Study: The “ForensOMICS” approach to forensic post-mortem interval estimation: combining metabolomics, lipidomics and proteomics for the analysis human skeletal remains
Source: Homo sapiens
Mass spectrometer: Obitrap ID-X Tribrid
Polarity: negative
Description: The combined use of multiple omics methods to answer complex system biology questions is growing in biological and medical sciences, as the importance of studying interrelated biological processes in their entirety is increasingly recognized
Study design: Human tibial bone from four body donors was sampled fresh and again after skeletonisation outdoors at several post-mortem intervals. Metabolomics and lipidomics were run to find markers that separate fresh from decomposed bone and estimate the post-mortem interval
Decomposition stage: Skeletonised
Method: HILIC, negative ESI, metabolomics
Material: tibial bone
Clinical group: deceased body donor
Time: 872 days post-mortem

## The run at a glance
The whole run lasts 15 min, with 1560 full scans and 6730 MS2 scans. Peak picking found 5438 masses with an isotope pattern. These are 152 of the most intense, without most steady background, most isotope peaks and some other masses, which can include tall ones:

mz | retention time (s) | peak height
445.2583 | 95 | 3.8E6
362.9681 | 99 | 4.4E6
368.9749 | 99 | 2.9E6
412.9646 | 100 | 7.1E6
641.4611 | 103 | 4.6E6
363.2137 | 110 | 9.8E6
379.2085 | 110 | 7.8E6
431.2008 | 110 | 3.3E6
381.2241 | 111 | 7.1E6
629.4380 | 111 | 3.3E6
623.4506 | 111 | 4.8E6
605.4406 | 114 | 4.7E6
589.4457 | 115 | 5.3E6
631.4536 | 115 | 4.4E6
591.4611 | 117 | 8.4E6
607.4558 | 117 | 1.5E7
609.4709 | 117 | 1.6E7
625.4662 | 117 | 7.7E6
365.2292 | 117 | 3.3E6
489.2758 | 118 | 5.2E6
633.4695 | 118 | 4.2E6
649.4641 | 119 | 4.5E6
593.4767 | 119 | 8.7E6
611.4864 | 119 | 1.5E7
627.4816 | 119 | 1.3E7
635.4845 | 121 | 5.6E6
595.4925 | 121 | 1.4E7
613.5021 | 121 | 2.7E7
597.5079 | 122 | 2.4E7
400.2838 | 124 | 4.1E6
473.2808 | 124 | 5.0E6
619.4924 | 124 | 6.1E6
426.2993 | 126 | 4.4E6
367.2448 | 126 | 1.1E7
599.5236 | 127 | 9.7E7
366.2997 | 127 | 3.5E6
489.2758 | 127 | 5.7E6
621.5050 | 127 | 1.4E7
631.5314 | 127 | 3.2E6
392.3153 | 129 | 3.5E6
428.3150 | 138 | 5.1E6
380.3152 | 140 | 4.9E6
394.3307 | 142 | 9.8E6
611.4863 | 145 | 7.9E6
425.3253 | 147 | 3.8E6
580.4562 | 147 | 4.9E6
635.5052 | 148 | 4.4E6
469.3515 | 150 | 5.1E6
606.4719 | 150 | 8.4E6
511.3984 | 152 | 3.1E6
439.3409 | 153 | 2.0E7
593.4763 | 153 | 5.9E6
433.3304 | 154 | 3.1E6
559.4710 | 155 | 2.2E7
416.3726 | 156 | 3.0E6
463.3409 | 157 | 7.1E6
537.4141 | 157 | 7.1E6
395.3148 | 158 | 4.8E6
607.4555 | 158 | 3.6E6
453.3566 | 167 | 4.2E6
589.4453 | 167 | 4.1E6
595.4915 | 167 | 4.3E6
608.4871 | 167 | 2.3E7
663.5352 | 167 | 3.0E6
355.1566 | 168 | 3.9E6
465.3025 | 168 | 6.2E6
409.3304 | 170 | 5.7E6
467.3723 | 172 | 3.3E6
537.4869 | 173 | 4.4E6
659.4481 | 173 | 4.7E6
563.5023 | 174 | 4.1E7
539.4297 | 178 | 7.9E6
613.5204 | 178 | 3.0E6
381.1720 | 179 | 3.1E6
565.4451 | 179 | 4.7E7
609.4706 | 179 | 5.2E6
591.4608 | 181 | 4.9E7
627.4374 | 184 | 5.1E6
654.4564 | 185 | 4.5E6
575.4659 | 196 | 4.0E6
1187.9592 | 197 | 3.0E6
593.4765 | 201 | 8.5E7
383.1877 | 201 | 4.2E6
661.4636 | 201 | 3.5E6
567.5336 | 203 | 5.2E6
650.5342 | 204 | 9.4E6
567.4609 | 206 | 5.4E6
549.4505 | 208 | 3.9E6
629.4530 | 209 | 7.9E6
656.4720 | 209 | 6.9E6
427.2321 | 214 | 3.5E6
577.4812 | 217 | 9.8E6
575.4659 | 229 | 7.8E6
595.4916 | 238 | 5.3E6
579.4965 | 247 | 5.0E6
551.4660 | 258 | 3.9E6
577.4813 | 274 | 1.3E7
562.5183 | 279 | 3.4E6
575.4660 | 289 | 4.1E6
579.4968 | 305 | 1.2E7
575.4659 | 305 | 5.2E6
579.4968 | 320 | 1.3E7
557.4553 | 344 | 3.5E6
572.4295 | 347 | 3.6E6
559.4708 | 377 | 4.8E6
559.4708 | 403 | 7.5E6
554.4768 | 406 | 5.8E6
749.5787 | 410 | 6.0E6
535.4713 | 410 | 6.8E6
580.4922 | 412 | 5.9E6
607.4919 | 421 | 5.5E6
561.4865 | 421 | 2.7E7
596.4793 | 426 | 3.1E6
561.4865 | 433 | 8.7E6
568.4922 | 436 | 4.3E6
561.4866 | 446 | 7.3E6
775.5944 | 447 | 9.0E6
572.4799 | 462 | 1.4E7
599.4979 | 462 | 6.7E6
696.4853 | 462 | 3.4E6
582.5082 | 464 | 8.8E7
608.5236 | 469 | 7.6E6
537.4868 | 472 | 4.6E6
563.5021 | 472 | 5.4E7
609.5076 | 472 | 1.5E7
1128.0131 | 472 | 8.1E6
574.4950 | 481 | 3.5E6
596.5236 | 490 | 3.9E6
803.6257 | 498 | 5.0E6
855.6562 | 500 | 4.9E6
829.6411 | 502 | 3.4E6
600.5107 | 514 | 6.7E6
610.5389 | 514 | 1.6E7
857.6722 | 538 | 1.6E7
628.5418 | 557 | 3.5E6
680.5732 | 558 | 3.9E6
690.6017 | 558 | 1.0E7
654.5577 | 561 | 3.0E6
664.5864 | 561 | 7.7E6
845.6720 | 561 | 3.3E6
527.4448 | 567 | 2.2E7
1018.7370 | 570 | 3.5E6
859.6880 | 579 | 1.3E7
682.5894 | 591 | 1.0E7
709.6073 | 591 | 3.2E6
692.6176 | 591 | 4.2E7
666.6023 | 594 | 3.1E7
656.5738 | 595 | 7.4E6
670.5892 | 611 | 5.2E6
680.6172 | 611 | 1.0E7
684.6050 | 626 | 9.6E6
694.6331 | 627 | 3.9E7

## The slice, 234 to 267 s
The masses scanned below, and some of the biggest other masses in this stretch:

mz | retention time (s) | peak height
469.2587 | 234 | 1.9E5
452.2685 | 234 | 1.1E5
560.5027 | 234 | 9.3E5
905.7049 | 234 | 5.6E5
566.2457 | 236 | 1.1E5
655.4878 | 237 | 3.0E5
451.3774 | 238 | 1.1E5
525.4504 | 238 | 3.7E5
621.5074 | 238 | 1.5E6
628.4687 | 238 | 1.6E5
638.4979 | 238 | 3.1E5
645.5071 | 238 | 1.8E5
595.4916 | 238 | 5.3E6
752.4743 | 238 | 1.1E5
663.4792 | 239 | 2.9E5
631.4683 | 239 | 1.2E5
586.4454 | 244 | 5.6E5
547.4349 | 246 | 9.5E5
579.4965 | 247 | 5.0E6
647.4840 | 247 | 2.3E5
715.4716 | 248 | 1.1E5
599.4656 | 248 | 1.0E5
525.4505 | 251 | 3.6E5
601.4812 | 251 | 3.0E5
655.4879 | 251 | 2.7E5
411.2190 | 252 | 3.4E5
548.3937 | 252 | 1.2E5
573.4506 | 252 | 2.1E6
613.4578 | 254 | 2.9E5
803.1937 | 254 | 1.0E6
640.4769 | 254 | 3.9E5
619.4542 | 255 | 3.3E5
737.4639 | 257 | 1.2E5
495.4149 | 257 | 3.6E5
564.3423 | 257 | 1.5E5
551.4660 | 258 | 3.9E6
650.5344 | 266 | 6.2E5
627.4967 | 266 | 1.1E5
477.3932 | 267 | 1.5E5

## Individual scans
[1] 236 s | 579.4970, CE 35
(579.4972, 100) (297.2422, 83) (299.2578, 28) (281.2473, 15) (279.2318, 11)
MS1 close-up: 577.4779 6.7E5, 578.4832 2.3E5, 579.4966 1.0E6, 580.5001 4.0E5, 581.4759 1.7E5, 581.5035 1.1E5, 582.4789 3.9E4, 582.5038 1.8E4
Ion C36H67O5-, likely [M-H]- of C36H68O5; structure open. (p = 0.81).
Peaks: 579.4972: C36H67O5- (precursor); 299.2578: C18H35O3-; 297.2422: C18H33O3-; 281.2473: C18H33O2-; 279.2318: C18H31O2-
Ranked candidates for C36H68O5 [M-H]-: 12-[(Z,12R)-12-hydroxyoctadec-9-enoyl]oxyoctadecanoic acid, CCCCCCC(O)CC=CCCCCCCCC(=O)OC(CCCCCC)CCCCCCCCCCC(=O)O: 6%; 10-[(E)-17-carboxyheptadec-6-en-9-yl]oxyoctadecanoic acid, CCCCCC=CCC(CCCCCCCCC(=O)O)OC(CCCCCCCC)CCCCCCCCC(=O)O: 4%; something else: 90%

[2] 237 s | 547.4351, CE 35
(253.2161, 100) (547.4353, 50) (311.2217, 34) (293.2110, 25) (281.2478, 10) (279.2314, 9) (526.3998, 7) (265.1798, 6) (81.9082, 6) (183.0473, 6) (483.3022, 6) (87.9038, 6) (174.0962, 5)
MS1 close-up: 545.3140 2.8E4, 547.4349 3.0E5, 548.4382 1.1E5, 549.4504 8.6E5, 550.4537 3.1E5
Composition C32H60NaO5-; not identified further. This ion alone may not settle the call. (p = 0.97)

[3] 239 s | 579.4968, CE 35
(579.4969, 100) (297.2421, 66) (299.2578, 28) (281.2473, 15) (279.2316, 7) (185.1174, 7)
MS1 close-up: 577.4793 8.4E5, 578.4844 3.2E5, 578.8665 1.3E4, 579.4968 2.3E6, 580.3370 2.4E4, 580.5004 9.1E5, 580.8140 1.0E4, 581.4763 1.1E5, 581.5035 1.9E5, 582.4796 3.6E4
Tentative composition C36H67O5-. (p = 0.81).
Peaks: 579.4969: C36H67O5- (precursor); 299.2578: C18H35O3-; 297.2421: C18H33O3-; 281.2473: C18H33O2-; 279.2316: C18H31O2-; 185.1174: C10H17O3-

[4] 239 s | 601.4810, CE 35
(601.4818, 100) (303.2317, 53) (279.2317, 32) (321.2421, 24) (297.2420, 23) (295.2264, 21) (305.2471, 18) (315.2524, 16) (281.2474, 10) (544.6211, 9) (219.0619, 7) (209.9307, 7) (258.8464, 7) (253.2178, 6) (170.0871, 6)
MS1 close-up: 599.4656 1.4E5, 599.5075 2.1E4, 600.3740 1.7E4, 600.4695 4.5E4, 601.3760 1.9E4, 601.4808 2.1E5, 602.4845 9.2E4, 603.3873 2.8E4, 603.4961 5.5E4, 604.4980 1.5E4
Ion C36H66NaO5-, likely [M+Na-2H]- of C36H68O5; structure open. This ion alone may not settle the call. (p = 0.76).
Peaks: 601.4818: C36H66NaO5- (precursor); 315.2524: C18H35O4-; 253.2178: C16H29O2-; 219.0619: C10H12NaO4-

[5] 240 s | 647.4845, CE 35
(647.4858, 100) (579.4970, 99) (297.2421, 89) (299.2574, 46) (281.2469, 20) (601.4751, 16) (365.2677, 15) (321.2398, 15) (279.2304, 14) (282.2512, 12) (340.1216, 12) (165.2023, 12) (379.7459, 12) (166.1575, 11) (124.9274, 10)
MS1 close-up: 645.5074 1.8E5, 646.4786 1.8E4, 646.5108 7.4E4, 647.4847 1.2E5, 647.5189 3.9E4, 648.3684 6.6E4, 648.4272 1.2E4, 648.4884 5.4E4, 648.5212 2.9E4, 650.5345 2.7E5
Appears at about the same time as scan 1, and together they fit one molecule, C36H68O5, as [M-H]- there and [M-H+HCOONa]- here. So this ion is probably C37H68NaO7-.
Peaks: 647.4858: C37H68NaO7- (precursor); 601.4751: C36H66NaO5- loss of CH2O2; 299.2574: C18H35O3-

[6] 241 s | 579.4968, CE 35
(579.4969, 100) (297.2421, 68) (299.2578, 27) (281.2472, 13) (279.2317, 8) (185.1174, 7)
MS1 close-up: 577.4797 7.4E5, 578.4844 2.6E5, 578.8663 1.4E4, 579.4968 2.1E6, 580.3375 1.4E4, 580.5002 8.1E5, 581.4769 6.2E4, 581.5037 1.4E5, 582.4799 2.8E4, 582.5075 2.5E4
Ion C36H67O5-, likely [M-H]- of C36H68O5; structure open. (p = 0.81).
Peaks: 579.4969: C36H67O5- (precursor); 299.2578: C18H35O3-; 297.2421: C18H33O3-; 281.2472: C18H33O2-; 279.2317: C18H31O2-; 185.1174: C10H17O3-
Ranked candidates for C36H68O5 [M-H]-: 12-[(Z,12R)-12-hydroxyoctadec-9-enoyl]oxyoctadecanoic acid, CCCCCCC(O)CC=CCCCCCCCC(=O)OC(CCCCCC)CCCCCCCCCCC(=O)O: 6%; 10-[(E)-17-carboxyheptadec-6-en-9-yl]oxyoctadecanoic acid, CCCCCC=CCC(CCCCCCCCC(=O)O)OC(CCCCCCCC)CCCCCCCCC(=O)O: 4%; something else: 90%

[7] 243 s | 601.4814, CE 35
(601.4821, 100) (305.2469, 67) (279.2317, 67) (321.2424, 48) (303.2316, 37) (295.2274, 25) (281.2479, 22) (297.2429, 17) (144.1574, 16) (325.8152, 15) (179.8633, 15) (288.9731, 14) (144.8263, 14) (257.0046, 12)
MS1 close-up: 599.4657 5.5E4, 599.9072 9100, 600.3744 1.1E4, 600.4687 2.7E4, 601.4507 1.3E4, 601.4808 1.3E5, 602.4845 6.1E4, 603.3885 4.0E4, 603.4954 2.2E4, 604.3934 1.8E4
Tentative composition C38H65O5-. This scan alone may not settle the call. (p = 0.71).
Peaks: 601.4821: C38H65O5- (precursor); 321.2424: C20H33O3-; 305.2469: C20H33O2-; 303.2316: C20H31O2-; 297.2429: C18H33O3-; 295.2274: C18H31O3-; 281.2479: C18H33O2-; 279.2317: C18H31O2-

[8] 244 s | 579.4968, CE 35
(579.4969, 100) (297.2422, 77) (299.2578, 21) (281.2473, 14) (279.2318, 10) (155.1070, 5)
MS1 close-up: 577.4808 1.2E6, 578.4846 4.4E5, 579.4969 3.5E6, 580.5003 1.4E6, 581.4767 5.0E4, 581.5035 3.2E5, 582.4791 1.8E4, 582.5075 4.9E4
Ion C36H67O5-, likely [M-H]- of C36H68O5; structure open. (p = 0.81). Likely class: Fatty Acyls.
Peaks: 579.4969: C36H67O5- (precursor); 299.2578: C18H35O3-; 297.2422: C18H33O3-; 281.2473: C18H33O2-; 279.2318: C18H31O2-; 155.1070: C9H15O2-
Ranked candidates for C36H68O5 [M-H]-: 12-[(Z,12R)-12-hydroxyoctadec-9-enoyl]oxyoctadecanoic acid, CCCCCCC(O)CC=CCCCCCCCC(=O)OC(CCCCCC)CCCCCCCCCCC(=O)O: 6%; 10-[(E)-17-carboxyheptadec-6-en-9-yl]oxyoctadecanoic acid, CCCCCC=CCC(CCCCCCCCC(=O)O)OC(CCCCCCCC)CCCCCCCCC(=O)O: 4%; something else: 90%

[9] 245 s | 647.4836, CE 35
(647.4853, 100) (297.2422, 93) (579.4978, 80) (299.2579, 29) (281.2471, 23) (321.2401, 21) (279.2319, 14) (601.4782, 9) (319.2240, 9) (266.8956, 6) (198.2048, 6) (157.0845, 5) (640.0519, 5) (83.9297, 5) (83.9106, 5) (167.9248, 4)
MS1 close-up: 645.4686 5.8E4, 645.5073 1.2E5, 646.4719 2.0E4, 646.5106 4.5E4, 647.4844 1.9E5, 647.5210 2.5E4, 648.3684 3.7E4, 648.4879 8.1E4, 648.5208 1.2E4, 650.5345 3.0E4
Appears at about the same time as scan 1, and together they fit one molecule, C36H68O5, as [M-H]- there and [M-H+HCOONa]- here. Going by this scan only: Losses from the precursor: CH2O2 to 601.4782. Ranked ion formulas (unconfirmed): C34H67N2O9-, score 0.34; C39H67O7-, score 0.33. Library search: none.

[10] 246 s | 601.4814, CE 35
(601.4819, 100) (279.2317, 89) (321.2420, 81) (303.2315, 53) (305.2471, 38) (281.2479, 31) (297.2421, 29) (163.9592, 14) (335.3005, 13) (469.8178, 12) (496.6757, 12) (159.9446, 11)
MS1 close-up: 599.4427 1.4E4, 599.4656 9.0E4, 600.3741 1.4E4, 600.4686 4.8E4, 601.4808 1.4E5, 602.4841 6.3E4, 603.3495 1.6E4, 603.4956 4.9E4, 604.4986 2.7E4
Tentative composition C36H66NaO5-. This ion alone may not settle the call. (p = 0.80)

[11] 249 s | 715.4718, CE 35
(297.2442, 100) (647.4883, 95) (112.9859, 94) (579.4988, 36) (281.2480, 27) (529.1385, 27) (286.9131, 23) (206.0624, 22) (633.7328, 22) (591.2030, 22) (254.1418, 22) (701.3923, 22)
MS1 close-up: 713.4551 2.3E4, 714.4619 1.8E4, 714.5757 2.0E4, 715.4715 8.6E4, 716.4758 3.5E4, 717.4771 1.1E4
Tentative composition C40H66F3O7-. This ion alone may not settle the call. (p = 0.71).
Peaks: 297.2442: C18H33O3-; 281.2480: C18H33O2-; 112.9859: C2F3O2-

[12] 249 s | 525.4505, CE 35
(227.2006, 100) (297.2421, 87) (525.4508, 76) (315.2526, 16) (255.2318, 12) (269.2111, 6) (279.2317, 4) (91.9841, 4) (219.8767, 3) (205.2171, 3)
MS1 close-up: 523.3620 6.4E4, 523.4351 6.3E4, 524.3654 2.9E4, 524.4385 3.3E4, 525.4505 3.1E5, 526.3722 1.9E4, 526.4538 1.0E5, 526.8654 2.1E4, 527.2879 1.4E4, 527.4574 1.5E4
Composition C32H61O5-; not identified further. (p = 0.99). Likely class: Fatty Acyls.
Peaks: 525.4508: C32H61O5- (precursor); 315.2526: C18H35O4-; 297.2421: C18H33O3-; 279.2317: C18H31O2-; 269.2111: C16H29O3-; 255.2318: C16H31O2-; 227.2006: C14H27O2-

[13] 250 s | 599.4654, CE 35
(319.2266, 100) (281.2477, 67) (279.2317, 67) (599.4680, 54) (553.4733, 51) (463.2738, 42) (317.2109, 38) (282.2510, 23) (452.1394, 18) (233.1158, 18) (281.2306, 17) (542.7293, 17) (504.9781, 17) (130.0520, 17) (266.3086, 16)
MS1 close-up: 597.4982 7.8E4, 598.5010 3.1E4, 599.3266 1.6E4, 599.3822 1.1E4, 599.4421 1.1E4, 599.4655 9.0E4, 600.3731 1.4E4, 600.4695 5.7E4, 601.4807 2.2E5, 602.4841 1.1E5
Ion C36H64NaO5-, likely [M+Na-2H]- of C36H66O5; structure open. This ion alone may not settle the call. (p = 0.83)

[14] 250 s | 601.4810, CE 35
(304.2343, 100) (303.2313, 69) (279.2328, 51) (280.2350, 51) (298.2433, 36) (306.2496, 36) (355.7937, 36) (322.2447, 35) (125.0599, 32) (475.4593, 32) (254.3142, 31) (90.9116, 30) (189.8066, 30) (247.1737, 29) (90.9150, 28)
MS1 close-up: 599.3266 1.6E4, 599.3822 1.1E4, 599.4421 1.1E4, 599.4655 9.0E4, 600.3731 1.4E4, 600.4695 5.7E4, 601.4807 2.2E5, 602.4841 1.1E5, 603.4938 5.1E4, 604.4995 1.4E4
Tentative composition C38H65O5-. This scan alone may not settle the call. Much of the strong signal is not assigned to this ion.

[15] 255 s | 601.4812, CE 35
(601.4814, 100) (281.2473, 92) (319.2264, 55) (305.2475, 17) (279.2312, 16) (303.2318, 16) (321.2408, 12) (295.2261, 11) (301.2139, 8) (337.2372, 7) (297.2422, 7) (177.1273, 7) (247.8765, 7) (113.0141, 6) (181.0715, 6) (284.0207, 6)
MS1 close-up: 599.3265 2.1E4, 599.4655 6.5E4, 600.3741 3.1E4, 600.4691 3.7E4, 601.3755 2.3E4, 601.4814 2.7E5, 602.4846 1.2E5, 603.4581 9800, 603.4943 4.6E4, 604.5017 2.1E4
Tentative composition C38H65O5-. This scan alone may not settle the call. (p = 0.71).
Peaks: 601.4814: C38H65O5- (precursor); 337.2372: C20H33O4-; 321.2408: C20H33O3-; 319.2264: C20H31O3-; 305.2475: C20H33O2-; 303.2318: C20H31O2-; 301.2139: C20H29O2-; 297.2422: C18H33O3-; 295.2261: C18H31O3-; 281.2473: C18H33O2-; 279.2312: C18H31O2-; 177.1273: C12H17O-

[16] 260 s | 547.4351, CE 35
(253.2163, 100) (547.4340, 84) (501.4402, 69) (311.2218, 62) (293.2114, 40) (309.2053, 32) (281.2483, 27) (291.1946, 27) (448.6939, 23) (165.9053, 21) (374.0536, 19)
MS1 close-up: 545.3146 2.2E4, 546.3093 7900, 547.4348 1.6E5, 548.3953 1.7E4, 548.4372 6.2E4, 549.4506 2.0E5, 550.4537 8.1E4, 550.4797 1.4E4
Ion C32H60NaO5-, likely [M+Na-2H]- of C32H62O5; structure open. This ion alone may not settle the call. (p = 0.89).
Peaks: 547.4340: C32H60NaO5- (precursor); 281.2483: C18H33O2-

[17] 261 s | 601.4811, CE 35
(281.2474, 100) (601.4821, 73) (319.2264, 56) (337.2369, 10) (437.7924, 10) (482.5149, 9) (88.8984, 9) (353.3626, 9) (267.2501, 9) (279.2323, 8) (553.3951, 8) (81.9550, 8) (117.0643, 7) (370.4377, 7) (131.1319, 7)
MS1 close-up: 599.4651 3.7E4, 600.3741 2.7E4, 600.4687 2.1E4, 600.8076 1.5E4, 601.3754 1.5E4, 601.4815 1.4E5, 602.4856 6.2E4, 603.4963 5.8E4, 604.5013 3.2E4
Tentative composition C38H65O5-. This scan alone may not settle the call. (p = 0.71).
Peaks: 601.4821: C38H65O5- (precursor); 337.2369: C20H33O4-; 319.2264: C20H31O3-; 281.2474: C18H33O2-; 279.2323: C18H31O2-

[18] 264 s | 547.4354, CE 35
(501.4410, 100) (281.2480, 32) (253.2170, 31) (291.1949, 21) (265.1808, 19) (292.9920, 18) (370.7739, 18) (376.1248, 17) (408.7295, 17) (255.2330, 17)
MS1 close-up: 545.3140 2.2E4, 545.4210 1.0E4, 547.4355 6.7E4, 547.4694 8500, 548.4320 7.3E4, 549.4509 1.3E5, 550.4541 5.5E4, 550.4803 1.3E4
Tentative composition C34H59O5-. This scan alone may not settle the call. Much of the strong signal is not assigned to this ion.

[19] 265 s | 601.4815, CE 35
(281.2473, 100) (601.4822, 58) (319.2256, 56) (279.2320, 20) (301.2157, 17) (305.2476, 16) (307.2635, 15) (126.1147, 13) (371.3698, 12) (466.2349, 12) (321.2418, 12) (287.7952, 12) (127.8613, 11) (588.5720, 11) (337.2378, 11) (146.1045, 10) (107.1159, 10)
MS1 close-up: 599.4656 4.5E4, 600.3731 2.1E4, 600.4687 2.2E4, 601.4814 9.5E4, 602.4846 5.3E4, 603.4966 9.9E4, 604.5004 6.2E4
Tentative composition C38H65O5-. (p = 0.68).
Peaks: 601.4822: C38H65O5- (precursor); 371.3698: C27H47-; 337.2378: C20H33O4-; 321.2418: C20H33O3-; 319.2256: C20H31O3-; 307.2635: C20H35O2-; 305.2476: C20H33O2-; 301.2157: C20H29O2-; 281.2473: C18H33O2-; 279.2320: C18H31O2-

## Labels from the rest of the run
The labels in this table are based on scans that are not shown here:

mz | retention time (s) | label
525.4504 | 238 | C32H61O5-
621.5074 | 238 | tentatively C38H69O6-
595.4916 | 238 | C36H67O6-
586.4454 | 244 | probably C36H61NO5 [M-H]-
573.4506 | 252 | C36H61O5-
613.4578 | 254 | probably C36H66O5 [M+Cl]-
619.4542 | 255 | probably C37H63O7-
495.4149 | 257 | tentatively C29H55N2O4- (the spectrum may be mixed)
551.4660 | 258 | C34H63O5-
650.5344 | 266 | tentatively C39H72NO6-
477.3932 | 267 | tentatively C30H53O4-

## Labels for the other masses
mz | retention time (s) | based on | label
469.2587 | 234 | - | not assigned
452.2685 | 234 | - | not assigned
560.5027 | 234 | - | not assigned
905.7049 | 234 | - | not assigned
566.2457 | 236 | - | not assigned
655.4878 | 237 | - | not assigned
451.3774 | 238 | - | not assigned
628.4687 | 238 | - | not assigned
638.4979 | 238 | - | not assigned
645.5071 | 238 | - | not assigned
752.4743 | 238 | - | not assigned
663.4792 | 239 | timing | probably [M-H+HCOONa]- of the molecule that gives 595.4916 (C36H68O6)
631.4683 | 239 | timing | probably [M+Cl]- of the molecule that gives 595.4916 (C36H68O6)
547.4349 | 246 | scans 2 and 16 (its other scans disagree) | probably C32H62O5 [M+Na-2H]-
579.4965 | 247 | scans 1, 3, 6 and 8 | probably C36H68O5 [M-H]-
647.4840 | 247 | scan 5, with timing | probably [M-H+HCOONa]- of the molecule that gives 579.4965 (C36H68O5)
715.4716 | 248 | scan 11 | tentatively C40H66F3O7-
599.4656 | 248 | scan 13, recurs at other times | probably C36H66O5 [M+Na-2H]- (perhaps background, or a peak's tail)
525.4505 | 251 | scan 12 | C32H61O5-
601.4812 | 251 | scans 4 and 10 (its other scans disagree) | probably C36H68O5 [M+Na-2H]-
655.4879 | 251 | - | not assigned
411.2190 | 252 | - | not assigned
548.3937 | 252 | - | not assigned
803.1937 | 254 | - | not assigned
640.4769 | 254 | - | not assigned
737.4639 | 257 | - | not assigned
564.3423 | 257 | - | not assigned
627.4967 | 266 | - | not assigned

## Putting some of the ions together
- At 238 s, 3 masses probably come from one molecule, C36H68O6: 595.4916 [M-H]-, 631.4683 [M+Cl]- and 663.4792 [M-H+HCOONa]-.
- At 247 s, 2 masses probably come from one molecule, C36H68O5: 579.4965 [M-H]- and 647.4840 [M-H+HCOONa]-.